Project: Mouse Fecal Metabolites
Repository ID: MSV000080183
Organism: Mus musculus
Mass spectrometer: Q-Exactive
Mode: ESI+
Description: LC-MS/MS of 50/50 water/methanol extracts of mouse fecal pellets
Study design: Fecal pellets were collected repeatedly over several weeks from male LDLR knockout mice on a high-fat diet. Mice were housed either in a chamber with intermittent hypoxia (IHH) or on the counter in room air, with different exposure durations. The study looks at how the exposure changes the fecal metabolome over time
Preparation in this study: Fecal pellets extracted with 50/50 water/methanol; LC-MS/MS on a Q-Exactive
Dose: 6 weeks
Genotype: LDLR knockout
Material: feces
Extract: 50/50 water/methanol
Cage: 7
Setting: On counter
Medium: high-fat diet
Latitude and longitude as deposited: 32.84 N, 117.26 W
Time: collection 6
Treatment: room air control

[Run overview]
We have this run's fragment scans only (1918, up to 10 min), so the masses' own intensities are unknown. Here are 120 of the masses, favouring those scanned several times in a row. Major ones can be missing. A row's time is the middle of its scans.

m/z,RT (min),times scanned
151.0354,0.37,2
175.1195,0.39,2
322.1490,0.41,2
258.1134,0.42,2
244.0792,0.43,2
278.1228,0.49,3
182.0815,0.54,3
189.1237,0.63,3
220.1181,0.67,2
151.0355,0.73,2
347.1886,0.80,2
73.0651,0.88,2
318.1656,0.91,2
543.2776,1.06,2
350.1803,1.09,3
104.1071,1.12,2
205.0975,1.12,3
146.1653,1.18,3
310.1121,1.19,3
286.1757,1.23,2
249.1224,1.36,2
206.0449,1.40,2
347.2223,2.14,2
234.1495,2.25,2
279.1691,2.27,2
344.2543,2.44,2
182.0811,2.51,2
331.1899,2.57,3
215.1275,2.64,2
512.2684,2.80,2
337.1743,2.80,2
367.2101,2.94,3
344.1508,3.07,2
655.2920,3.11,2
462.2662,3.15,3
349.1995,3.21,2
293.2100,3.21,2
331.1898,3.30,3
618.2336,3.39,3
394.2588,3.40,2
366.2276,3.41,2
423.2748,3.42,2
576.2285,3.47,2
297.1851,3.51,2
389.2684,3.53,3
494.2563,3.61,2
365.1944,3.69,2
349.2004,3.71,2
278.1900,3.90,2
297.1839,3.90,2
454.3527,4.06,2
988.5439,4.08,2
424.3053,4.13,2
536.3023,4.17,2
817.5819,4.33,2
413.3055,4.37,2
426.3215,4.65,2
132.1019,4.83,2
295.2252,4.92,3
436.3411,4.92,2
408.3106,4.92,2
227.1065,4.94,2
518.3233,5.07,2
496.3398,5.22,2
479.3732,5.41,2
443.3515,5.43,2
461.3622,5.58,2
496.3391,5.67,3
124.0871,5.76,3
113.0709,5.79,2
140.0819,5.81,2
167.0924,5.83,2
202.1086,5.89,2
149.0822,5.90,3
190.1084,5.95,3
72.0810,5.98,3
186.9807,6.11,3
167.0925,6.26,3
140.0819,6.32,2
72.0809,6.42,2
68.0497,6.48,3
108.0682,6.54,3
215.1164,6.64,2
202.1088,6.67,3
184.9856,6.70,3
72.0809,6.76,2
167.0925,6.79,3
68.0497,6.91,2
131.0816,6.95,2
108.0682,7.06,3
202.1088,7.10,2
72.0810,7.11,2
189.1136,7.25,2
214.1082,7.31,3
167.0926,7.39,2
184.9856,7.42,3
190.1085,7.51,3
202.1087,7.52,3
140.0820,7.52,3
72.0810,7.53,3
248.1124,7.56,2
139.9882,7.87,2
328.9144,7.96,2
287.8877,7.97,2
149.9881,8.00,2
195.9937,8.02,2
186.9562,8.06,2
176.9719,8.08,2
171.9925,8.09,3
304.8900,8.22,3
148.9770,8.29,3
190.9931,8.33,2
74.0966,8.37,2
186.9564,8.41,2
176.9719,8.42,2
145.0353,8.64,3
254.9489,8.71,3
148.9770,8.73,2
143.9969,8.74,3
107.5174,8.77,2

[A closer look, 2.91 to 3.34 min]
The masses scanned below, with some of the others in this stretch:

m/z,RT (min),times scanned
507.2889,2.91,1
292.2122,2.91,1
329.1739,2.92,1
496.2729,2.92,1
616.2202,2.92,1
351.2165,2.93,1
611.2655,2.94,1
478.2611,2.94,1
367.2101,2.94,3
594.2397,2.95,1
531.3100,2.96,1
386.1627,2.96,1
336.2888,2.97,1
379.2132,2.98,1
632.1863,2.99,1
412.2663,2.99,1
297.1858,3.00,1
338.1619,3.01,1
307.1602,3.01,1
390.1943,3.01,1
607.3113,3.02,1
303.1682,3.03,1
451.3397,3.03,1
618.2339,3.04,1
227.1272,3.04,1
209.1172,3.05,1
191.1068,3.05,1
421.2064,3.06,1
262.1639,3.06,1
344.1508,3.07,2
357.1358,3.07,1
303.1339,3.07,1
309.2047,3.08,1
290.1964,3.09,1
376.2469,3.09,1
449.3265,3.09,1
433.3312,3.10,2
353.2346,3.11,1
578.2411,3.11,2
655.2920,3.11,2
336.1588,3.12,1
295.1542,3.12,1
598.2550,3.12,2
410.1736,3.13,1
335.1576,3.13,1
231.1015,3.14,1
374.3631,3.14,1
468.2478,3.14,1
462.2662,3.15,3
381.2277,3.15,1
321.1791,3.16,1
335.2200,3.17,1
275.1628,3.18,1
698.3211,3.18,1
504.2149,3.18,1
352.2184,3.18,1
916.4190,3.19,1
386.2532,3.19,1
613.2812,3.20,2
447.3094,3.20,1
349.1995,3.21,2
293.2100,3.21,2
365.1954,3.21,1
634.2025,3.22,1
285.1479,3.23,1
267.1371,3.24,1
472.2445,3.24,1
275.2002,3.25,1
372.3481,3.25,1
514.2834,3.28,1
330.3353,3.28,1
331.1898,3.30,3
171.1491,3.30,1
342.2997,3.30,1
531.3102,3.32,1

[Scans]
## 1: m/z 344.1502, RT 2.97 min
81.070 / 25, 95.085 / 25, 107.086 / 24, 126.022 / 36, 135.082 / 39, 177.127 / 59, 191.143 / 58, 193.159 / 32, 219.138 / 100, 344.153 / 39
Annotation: Likely formula C16H25NO5S ([M+H]+, ion C16H26NO5S+). (p = 0.83).
Peak formulas, by exact mass: 81.070: C6H9+; 95.085: C7H11+; 107.086: C8H11+; 126.022: C2H8NO3S+; 177.127: C12H17O+; 191.143: C13H19O+; 193.159: C13H21O+; 219.138: C14H19O2+; 344.153: C16H26NO5S+ (precursor)

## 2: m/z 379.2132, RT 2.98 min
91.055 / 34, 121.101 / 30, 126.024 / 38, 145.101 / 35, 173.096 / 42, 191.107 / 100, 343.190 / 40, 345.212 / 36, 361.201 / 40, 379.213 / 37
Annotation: Fragments with one fitting formula: 145.101 C11H13+, 121.101 C9H13+, 91.055 C7H7+. Often a marker: 91.055 (benzyl or tropylium); isomers are possible. No confident formula. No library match.

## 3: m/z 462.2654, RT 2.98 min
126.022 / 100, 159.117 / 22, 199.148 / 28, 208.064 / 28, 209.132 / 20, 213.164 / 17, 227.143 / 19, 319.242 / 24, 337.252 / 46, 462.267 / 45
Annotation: Tentative composition C26H40NO4S+. May be an in-source fragment. (p = 0.64).
Peak formulas, by exact mass: 126.022: C2H8NO3S+; 159.117: C12H15+; 199.148: C15H19+; 208.064: C7H14NO4S+; 209.132: C16H17+; 213.164: C16H21+; 227.143: C16H19O+; 319.242: C24H31+; 337.252: C24H33O+; 462.267: C26H40NO4S+ (precursor)

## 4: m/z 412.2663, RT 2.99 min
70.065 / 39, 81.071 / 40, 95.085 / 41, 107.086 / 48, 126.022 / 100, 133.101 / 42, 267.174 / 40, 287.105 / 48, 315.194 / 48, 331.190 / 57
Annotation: Fragments with one fitting formula: 133.101 C10H13+, 107.086 C8H11+, 95.085 C7H11+, 81.071 C6H9+, 70.065 C4H8N+. Often a marker: 70.065 (proline immonium); isomers are possible. No confident formula. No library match.

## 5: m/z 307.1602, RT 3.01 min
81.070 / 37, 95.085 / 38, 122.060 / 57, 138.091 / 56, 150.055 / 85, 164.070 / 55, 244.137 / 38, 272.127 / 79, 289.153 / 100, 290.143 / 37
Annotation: Fragments with one fitting formula: 95.085 C7H11+, 81.070 C6H9+. No confident formula. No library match.

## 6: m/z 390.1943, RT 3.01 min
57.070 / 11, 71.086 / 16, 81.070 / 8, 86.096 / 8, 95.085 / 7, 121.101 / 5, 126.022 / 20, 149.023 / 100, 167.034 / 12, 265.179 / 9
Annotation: Fragments with one fitting formula: 121.101 C9H13+, 95.085 C7H11+, 86.096 C5H12N+, 81.070 C6H9+, 71.086 C5H11+, 57.070 C4H9+. Formula candidates: C18H32NO6S+, score 0.37. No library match.

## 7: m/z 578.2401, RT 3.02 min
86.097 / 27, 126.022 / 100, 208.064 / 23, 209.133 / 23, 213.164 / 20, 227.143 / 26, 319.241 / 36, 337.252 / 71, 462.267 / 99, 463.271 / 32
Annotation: [M+H-H2O]+ of C26H45NO10S2; a weak lead is 3-Sulfocholyltaurine, CC(CCC(=O)NCCS(=O)(=O)O)C1CCC2C3C(O)CC4CC(OS(=O)(=O)O)CCC4(C)C3CC(O)C12C or something close to it. (p = 0.52). Class: Steroids and steroid derivatives.
Peak formulas, by exact mass: 86.097: C5H12N+; 126.022: C2H8NO3S+; 208.064: C7H14NO4S+; 209.133: C16H17+; 213.164: C16H21+; 227.143: C16H19O+; 319.241: C24H31+; 337.252: C24H33O+; 462.267: C22H40NO9+
Possible structures (probability): 3-Sulfocholyltaurine, CC(CCC(=O)NCCS(=O)(=O)O)C1CCC2C3C(O)CC4CC(OS(=O)(=O)O)CCC4(C)C3CC(O)C12C as [M+H-H2O]+ 0.20; CC(CCC(=O)NCCS(=O)(=O)O)C1CCC2C3C(OS(=O)(=O)O)CC4CC(O)CCC4(C)C3CC(O)C12C as [M+H-H2O]+ 0.07; CC(CCC(=O)NCCS(=O)(=O)O)C1CCC2C3C(O)C=C4CC(OS(=O)(=O)O)CCC4(C)C3CCC12C as [M+H]+ 0.06; none of these 0.67

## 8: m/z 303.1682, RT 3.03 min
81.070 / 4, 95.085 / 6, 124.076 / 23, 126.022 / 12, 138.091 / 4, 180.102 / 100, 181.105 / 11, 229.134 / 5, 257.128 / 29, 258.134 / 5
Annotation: Tentative composition C17H23N2O3+. A better scan would help confirm this. (p = 0.69).
Peak formulas, by exact mass: 81.070: C6H9+; 95.085: C7H11+; 124.076: C7H10NO+; 138.091: C8H12NO+; 180.102: C10H14NO2+; 229.134: C14H17N2O+; 257.128: C15H17N2O2+

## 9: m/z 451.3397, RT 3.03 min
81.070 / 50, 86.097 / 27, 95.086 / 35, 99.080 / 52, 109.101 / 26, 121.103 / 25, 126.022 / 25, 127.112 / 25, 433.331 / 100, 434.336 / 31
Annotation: Mass differences fit H2O to 433.331. Fragments with one fitting formula: 109.101 C8H13+, 95.086 C7H11+, 86.097 C5H12N+, 81.070 C6H9+. Often a marker: 86.097 (leucine or isoleucine immonium); isomers are possible. No confident formula. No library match.

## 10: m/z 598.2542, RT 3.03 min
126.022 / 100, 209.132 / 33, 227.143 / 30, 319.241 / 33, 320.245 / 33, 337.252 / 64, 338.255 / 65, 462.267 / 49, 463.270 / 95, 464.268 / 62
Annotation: Tentative composition C26H46NO10S2+. What was isolated is the M+2 isotope of that ion. (p = 0.72)

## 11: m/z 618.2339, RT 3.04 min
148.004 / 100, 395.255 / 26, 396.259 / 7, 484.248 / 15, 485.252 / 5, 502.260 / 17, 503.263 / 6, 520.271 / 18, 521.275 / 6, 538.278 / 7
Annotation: [M+Na]+ of C26H45NO10S2; a weak lead is 3-Sulfocholyltaurine, CC(CCC(=O)NCCS(=O)(=O)O)C1CCC2C3C(O)CC4CC(OS(=O)(=O)O)CCC4(C)C3CC(O)C12C or something close to it. (p = 0.52). Class: Steroids and steroid derivatives.
Peak formulas, by exact mass: 520.271: C26H43NNaO6S+; 538.278: C26H45NNaO7S+
Possible structures for C26H45NO10S2 [M+Na]+ (probability): 3-Sulfocholyltaurine, CC(CCC(=O)NCCS(=O)(=O)O)C1CCC2C3C(O)CC4CC(OS(=O)(=O)O)CCC4(C)C3CC(O)C12C 0.14; CC(CCC(=O)NCCS(=O)(=O)O)C1CCC2C3C(OS(=O)(=O)O)CC4CC(O)CCC4(C)C3CC(O)C12C 0.09; CC(CCC(=O)NCCS(=O)(=O)O)C1CCC2C3C(OS(=O)(=O)O)C(O)C4CC(O)CCC4(C)C3CCC12C 0.07; none of these 0.70

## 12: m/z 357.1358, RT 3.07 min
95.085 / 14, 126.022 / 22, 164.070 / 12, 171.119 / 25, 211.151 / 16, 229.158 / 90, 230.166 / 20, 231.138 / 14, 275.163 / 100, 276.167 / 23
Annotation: Fragments with one fitting formula: 95.085 C7H11+. No confident formula. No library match.

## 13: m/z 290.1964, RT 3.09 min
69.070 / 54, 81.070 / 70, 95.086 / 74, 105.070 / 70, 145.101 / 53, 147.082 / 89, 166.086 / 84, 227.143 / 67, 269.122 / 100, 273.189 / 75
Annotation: Likely formula C14H24O5 ([M+NH4]+, ion C14H28NO5+). A better scan would help confirm this. (p = 0.83).
Peak formulas, by exact mass: 69.070: C5H9+; 81.070: C6H9+; 95.086: C7H11+; 105.070: C8H9+; 145.101: C11H13+

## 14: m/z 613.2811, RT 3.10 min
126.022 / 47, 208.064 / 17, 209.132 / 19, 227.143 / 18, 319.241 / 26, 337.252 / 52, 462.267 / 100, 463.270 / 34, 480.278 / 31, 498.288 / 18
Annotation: [M+NH4]+ of C26H45NO10S2; a weak lead is 3-Sulfocholyltaurine, CC(CCC(=O)NCCS(=O)(=O)O)C1CCC2C3C(O)CC4CC(OS(=O)(=O)O)CCC4(C)C3CC(O)C12C or something close to it. (p = 0.52). Class: Steroids and steroid derivatives.
Peak formulas, by exact mass: 126.022: C2H8NO3S+; 208.064: C7H14NO4S+; 227.143: C16H19O+; 462.267: C22H40NO9+; 480.278: C22H42NO10+; 498.288: C23H48NO6S2+
Possible structures for C26H45NO10S2 [M+NH4]+ (probability): 3-Sulfocholyltaurine, CC(CCC(=O)NCCS(=O)(=O)O)C1CCC2C3C(O)CC4CC(OS(=O)(=O)O)CCC4(C)C3CC(O)C12C 0.28; CC(CCC(=O)NCCS(=O)(=O)O)C1CCC2C3C(OS(=O)(=O)O)CC4CC(O)CCC4(C)C3CC(O)C12C 0.14; CC(CCC(=O)NCCS(=O)(=O)O)C1CCC2C3C(O)CC4CC(O)CCC4(C)C3CC(OS(=O)(=O)O)C12C (in silico) 0.03; none of these 0.55

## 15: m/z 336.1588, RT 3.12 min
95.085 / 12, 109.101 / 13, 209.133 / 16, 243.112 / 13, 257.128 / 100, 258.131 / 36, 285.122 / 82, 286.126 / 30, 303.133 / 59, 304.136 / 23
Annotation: Likely calcium adduct ion: CaC17H28O4+. (p = 0.55)

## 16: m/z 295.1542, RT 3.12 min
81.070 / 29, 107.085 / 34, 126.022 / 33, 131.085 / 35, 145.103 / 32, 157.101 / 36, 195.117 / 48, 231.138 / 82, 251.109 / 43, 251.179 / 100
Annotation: Tentative composition C16H23O5+.

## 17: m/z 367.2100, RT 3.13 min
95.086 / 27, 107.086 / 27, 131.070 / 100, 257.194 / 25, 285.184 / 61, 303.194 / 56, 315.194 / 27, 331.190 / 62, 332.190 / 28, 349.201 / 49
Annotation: Tentative composition C20H31O6+. (p = 0.55).
Peak formulas, by exact mass: 95.086: C7H11+; 107.086: C8H11+; 131.070: C6H11O3+; 285.184: C19H25O2+; 303.194: C19H27O3+; 331.190: C20H27O4+; 349.201: C20H29O5+

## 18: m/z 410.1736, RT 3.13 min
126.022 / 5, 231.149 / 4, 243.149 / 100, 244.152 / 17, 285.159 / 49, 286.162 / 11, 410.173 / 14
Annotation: Tentative composition C19H28N3O5S+. (p = 0.58).
Peak formulas, by exact mass: 126.022: C2H8NO3S+; 231.149: C14H19N2O+; 243.149: C15H19N2O+; 285.159: C17H21N2O2+; 410.173: C19H28N3O5S+ (precursor)

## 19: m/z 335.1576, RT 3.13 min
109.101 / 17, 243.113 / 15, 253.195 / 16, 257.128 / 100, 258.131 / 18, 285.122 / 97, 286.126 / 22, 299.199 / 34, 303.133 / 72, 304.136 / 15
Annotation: Tentative composition C17H23N2O5+. (p = 0.67).
Peak formulas, by exact mass: 109.101: C8H13+; 243.113: C14H15N2O2+; 257.128: C15H17N2O2+; 285.122: C16H17N2O3+; 303.133: C16H19N2O4+

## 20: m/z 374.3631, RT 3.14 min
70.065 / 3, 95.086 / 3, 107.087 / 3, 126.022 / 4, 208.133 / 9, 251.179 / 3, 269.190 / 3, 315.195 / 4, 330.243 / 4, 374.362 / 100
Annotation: Fragments with one fitting formula: 95.086 C7H11+, 70.065 C4H8N+. Often a marker: 70.065 (proline immonium); isomers are possible. No confident formula. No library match.

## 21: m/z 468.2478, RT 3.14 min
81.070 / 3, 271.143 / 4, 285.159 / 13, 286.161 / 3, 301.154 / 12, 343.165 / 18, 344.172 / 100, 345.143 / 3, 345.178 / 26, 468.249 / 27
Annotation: Tentative composition C26H34N3O5+. May be an in-source fragment. (p = 0.84).
Peak formulas, by exact mass: 285.159: C17H21N2O2+; 301.154: C17H21N2O3+; 343.165: C19H23N2O4+; 344.172: C19H24N2O4+•; 468.249: C26H34N3O5+ (precursor)

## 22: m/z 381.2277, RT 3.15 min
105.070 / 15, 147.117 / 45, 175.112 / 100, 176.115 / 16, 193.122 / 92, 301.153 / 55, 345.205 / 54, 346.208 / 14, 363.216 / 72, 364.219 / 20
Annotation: Likely formula C21H32O6 ([M+H]+, ion C21H33O6+). (p = 0.74).
Peak formulas, by exact mass: 105.070: C8H9+; 147.117: C11H15+; 175.112: C12H15O+; 193.122: C12H17O2+; 345.205: C21H29O4+; 363.216: C21H31O5+

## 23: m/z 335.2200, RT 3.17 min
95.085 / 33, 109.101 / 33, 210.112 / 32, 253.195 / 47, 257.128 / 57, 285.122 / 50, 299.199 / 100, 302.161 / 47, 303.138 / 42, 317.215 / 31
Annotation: Tentative composition C20H31O4+. (p = 0.78).
Peak formulas, by exact mass: 95.085: C7H11+; 109.101: C8H13+; 253.195: C19H25+; 299.199: C20H27O2+

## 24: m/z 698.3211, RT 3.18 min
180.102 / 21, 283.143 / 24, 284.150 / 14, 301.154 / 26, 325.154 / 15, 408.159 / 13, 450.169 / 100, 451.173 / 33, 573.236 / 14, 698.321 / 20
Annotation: Likely formula C35H47N5O8S ([M+H]+, ion C35H48N5O8S+). (p = 0.85). Class: Tetrapyrroles and derivatives.
Peak formulas, by exact mass: 180.102: C10H14NO2+; 408.159: C19H26N3O5S+; 450.169: C21H28N3O6S+; 573.236: C28H37N4O7S+; 698.321: C35H48N5O8S+ (precursor)

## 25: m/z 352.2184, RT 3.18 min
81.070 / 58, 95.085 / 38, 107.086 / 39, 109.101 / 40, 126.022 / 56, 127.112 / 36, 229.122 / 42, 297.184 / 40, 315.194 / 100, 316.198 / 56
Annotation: Likely calcium adduct ion: CaC15H38NO3S+. (p = 0.51)

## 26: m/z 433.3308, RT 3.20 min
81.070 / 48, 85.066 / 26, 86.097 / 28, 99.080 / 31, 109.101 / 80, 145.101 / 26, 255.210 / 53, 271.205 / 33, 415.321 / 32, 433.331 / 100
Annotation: Mass differences fit H2O to 415.321. Fragments with one fitting formula: 145.101 C11H13+, 109.101 C8H13+, 86.097 C5H12N+, 85.066 C5H9O+, 81.070 C6H9+. Often a marker: 86.097 (leucine or isoleucine immonium); isomers are possible. No confident formula. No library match.

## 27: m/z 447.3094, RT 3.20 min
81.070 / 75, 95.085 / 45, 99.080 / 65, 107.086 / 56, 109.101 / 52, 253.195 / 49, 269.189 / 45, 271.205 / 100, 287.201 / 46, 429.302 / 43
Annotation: Fragments with one fitting formula: 109.101 C8H13+, 107.086 C8H11+, 95.085 C7H11+, 81.070 C6H9+. No confident formula. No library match.

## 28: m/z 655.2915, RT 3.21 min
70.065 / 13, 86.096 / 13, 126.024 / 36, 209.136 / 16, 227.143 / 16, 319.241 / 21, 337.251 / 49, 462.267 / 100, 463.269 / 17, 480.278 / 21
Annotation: Likely formula C28H47NO11S2 ([M+NH4]+, ion C28H51N2O11S2+). (p = 0.75).
Peak formulas, by exact mass: 70.065: C4H8N+; 86.096: C5H12N+; 126.024: C5H6N2S+•; 209.136: C13H21S+; 227.143: C16H19O+

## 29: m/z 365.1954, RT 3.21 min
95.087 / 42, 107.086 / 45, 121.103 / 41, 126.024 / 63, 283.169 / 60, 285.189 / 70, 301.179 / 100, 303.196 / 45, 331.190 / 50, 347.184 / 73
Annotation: Likely formula C20H28O6 ([M+H]+, ion C20H29O6+). (p = 0.87).
Peak formulas, by exact mass: 95.087: C7H11+; 107.086: C8H11+; 283.169: C19H23O2+; 301.179: C19H25O3+; 303.196: C19H27O3+; 347.184: C20H27O5+

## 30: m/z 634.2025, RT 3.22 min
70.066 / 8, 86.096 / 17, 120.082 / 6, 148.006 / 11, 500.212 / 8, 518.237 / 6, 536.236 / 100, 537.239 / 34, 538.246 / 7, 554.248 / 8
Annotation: Fragments with one fitting formula: 86.096 C5H12N+, 70.066 C4H8N+. No confident formula. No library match.

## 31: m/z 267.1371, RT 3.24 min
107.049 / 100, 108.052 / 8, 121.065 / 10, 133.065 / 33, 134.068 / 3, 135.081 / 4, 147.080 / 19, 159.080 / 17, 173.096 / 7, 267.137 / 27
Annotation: Likely formula C18H18O2 ([M+H]+, ion C18H19O2+). (p = 0.78).
Peak formulas, by exact mass: 107.049: C7H7O+; 121.065: C8H9O+; 133.065: C9H9O+; 147.080: C10H11O+; 159.080: C11H11O+; 173.096: C12H13O+; 267.137: C18H19O2+ (precursor)
Possible structures for C18H18O2 [M+H]+ (probability): 4b,5,6,10b,11,12-hexahydrochrysene-2,8-diol, Oc1ccc2c(c1)CCC1c3ccc(O)cc3CCC21 0.08; Oc1ccc2c(c1)CCC1(C2)Cc2ccc(O)cc2C1 0.05; Oc1ccc2c(c1)CC1(CC2)Cc2ccc(O)cc2C1 0.04; none of these 0.83

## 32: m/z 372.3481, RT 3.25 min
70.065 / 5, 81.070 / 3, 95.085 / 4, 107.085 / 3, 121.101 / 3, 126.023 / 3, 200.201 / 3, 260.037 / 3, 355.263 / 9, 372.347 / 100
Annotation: Tentative composition C22H46NO3+. A better scan would help confirm this.

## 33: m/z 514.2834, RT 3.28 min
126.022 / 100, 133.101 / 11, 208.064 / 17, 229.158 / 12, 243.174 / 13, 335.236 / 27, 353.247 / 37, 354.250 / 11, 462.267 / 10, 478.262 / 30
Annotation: Tentatively 7-oxo-taurodeoxycholate, CC(CCC(=O)NCCS(=O)(=O)O)C1CCC2C3C(=O)CC4CC(O)CCC4(C)C3CC(O)C12C (C26H43NO7S, [M+H]+). (p = 0.50). Class: Steroids and steroid derivatives.
Peak formulas, by exact mass: 126.022: C2H8NO3S+; 133.101: C10H13+; 208.064: C7H14NO4S+; 229.158: C16H21O+; 243.174: C17H23O+; 335.236: C24H31O+; 353.247: C24H33O2+; 478.262: C26H40NO5S+
Possible structures for C26H43NO7S [M+H]+ (probability): 7-oxo-taurodeoxycholate, CC(CCC(=O)NCCS(=O)(=O)O)C1CCC2C3C(=O)CC4CC(O)CCC4(C)C3CC(O)C12C 0.50; none of these 0.50

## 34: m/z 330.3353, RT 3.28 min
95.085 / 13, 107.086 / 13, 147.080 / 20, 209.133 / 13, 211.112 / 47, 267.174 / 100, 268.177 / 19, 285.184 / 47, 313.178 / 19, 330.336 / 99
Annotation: Fragments with one fitting formula: 107.086 C8H11+, 95.085 C7H11+. No confident formula. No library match.

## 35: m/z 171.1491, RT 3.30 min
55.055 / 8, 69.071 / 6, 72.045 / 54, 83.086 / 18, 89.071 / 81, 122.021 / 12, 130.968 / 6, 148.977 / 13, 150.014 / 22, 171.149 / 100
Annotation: Tentatively 3-Cyclohexyl-1,1-dimethylurea, CN(C)C(=O)NC1CCCCC1 (C9H18N2O, [M+H]+). (p = 0.62).
Peak formulas, by exact mass: 55.055: C4H7+; 69.071: C5H9+; 72.045: C3H6NO+; 83.086: C6H11+; 89.071: C3H9N2O+; 171.149: C9H19N2O+ (precursor)
Possible structures for C9H18N2O [M+H]+ (probability): 3-Cyclohexyl-1,1-dimethylurea, CN(C)C(=O)NC1CCCCC1 0.62; none of these 0.38

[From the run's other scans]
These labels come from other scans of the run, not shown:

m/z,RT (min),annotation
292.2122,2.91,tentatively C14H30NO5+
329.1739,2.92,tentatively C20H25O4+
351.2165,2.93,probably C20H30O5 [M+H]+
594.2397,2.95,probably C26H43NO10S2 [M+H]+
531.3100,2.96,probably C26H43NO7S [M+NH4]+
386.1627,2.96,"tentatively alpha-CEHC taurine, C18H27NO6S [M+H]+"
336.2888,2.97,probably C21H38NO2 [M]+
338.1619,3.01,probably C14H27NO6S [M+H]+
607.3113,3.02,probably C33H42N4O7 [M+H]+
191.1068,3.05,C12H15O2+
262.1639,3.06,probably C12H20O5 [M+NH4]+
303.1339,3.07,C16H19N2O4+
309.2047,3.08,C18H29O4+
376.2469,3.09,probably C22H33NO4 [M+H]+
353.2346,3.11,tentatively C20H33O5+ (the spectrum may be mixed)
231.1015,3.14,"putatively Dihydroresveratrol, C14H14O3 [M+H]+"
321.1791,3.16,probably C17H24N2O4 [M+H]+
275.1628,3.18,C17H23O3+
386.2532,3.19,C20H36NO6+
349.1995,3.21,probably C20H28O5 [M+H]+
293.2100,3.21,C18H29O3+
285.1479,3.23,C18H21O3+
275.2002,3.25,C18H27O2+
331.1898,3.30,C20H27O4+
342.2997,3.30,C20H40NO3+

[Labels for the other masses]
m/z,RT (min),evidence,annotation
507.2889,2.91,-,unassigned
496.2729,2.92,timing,probably [M+H-H2O]+ of the molecule that gives 531.3100 (C26H43NO7S)
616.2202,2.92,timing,probably [M+Na]+ of the molecule that gives 594.2397 (C26H43NO10S2)
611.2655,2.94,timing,probably [M+NH4]+ of the molecule that gives 594.2397 (C26H43NO10S2)
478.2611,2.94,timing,probably [M+H-2H2O]+ of the molecule that gives 531.3100 (C26H43NO7S)
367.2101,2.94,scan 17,tentatively C20H31O6+
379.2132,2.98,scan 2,unassigned
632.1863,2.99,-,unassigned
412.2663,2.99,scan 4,unassigned
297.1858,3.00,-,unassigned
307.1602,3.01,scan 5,unassigned
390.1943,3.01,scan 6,unassigned
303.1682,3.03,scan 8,tentatively C17H23N2O3+
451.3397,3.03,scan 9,unassigned
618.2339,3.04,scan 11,"tentatively 3-Sulfocholyltaurine or an isomer, C26H45NO10S2 [M+Na]+"
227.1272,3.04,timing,probably [M+H-H2O]+ of the molecule that gives 262.1639 (C12H20O5)
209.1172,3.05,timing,probably [M+H-2H2O]+ of the molecule that gives 262.1639 (C12H20O5)
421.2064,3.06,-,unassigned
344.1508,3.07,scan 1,probably C16H25NO5S [M+H]+
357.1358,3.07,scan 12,unassigned
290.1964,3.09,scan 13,probably C14H24O5 [M+NH4]+
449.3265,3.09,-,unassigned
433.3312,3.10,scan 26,unassigned
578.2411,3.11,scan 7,"tentatively 3-Sulfocholyltaurine or an isomer, C26H45NO10S2 [M+H-H2O]+"
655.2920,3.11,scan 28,probably C28H47NO11S2 [M+NH4]+
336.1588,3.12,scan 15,probably a calcium adduct ion
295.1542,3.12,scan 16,tentatively C16H23O5+
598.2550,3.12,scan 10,perhaps an isotope peak of C26H46NO10S2+
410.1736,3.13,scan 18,tentatively C19H28N3O5S+
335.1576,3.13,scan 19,tentatively C17H23N2O5+
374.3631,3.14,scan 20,unassigned
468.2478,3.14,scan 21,tentatively C26H34N3O5+
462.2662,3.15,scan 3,tentatively C26H40NO4S+
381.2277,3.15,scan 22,probably C21H32O6 [M+H]+
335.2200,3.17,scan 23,tentatively C20H31O4+
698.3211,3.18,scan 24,probably C35H47N5O8S [M+H]+
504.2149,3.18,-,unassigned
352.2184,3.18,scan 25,probably a calcium adduct ion
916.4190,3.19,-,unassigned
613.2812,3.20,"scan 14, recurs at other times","tentatively 3-Sulfocholyltaurine or an isomer, C26H45NO10S2 [M+NH4]+ (perhaps background, or a peak's tail)"
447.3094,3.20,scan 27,unassigned
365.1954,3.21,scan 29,probably C20H28O6 [M+H]+
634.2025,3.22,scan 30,unassigned
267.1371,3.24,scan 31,probably C18H18O2 [M+H]+
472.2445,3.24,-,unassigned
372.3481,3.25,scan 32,tentatively C22H46NO3+
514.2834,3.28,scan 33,"tentatively 7-oxo-taurodeoxycholate, C26H43NO7S [M+H]+"
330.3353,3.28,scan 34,unassigned
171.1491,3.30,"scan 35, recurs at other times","tentatively 3-Cyclohexyl-1,1-dimethylurea, C9H18N2O [M+H]+ (perhaps background, or a peak's tail)"
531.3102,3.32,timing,probably [M+NH4]+ of the molecule that gives 514.2834 (tentatively 7-oxo-taurodeoxycholate)

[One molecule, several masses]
- At 2.95 min, 3 masses probably come from one molecule, C26H43NO10S2: 594.2397 [M+H]+, 616.2202 [M+Na]+ and 611.2655 [M+NH4]+.
- At 2.96 min, 3 masses probably come from one molecule, C26H43NO7S: 531.3100 [M+NH4]+, 496.2729 [M+H-H2O]+ and 478.2611 [M+H-2H2O]+.
- At 3.06 min, 3 masses probably come from one molecule, C12H20O5: 262.1639 [M+NH4]+, 227.1272 [M+H-H2O]+ and 209.1172 [M+H-2H2O]+.
- At 3.28 min, 2 masses probably come from one molecule, tentatively 7-oxo-taurodeoxycholate (C26H43NO7S): 514.2834 [M+H]+ and 531.3102 [M+NH4]+.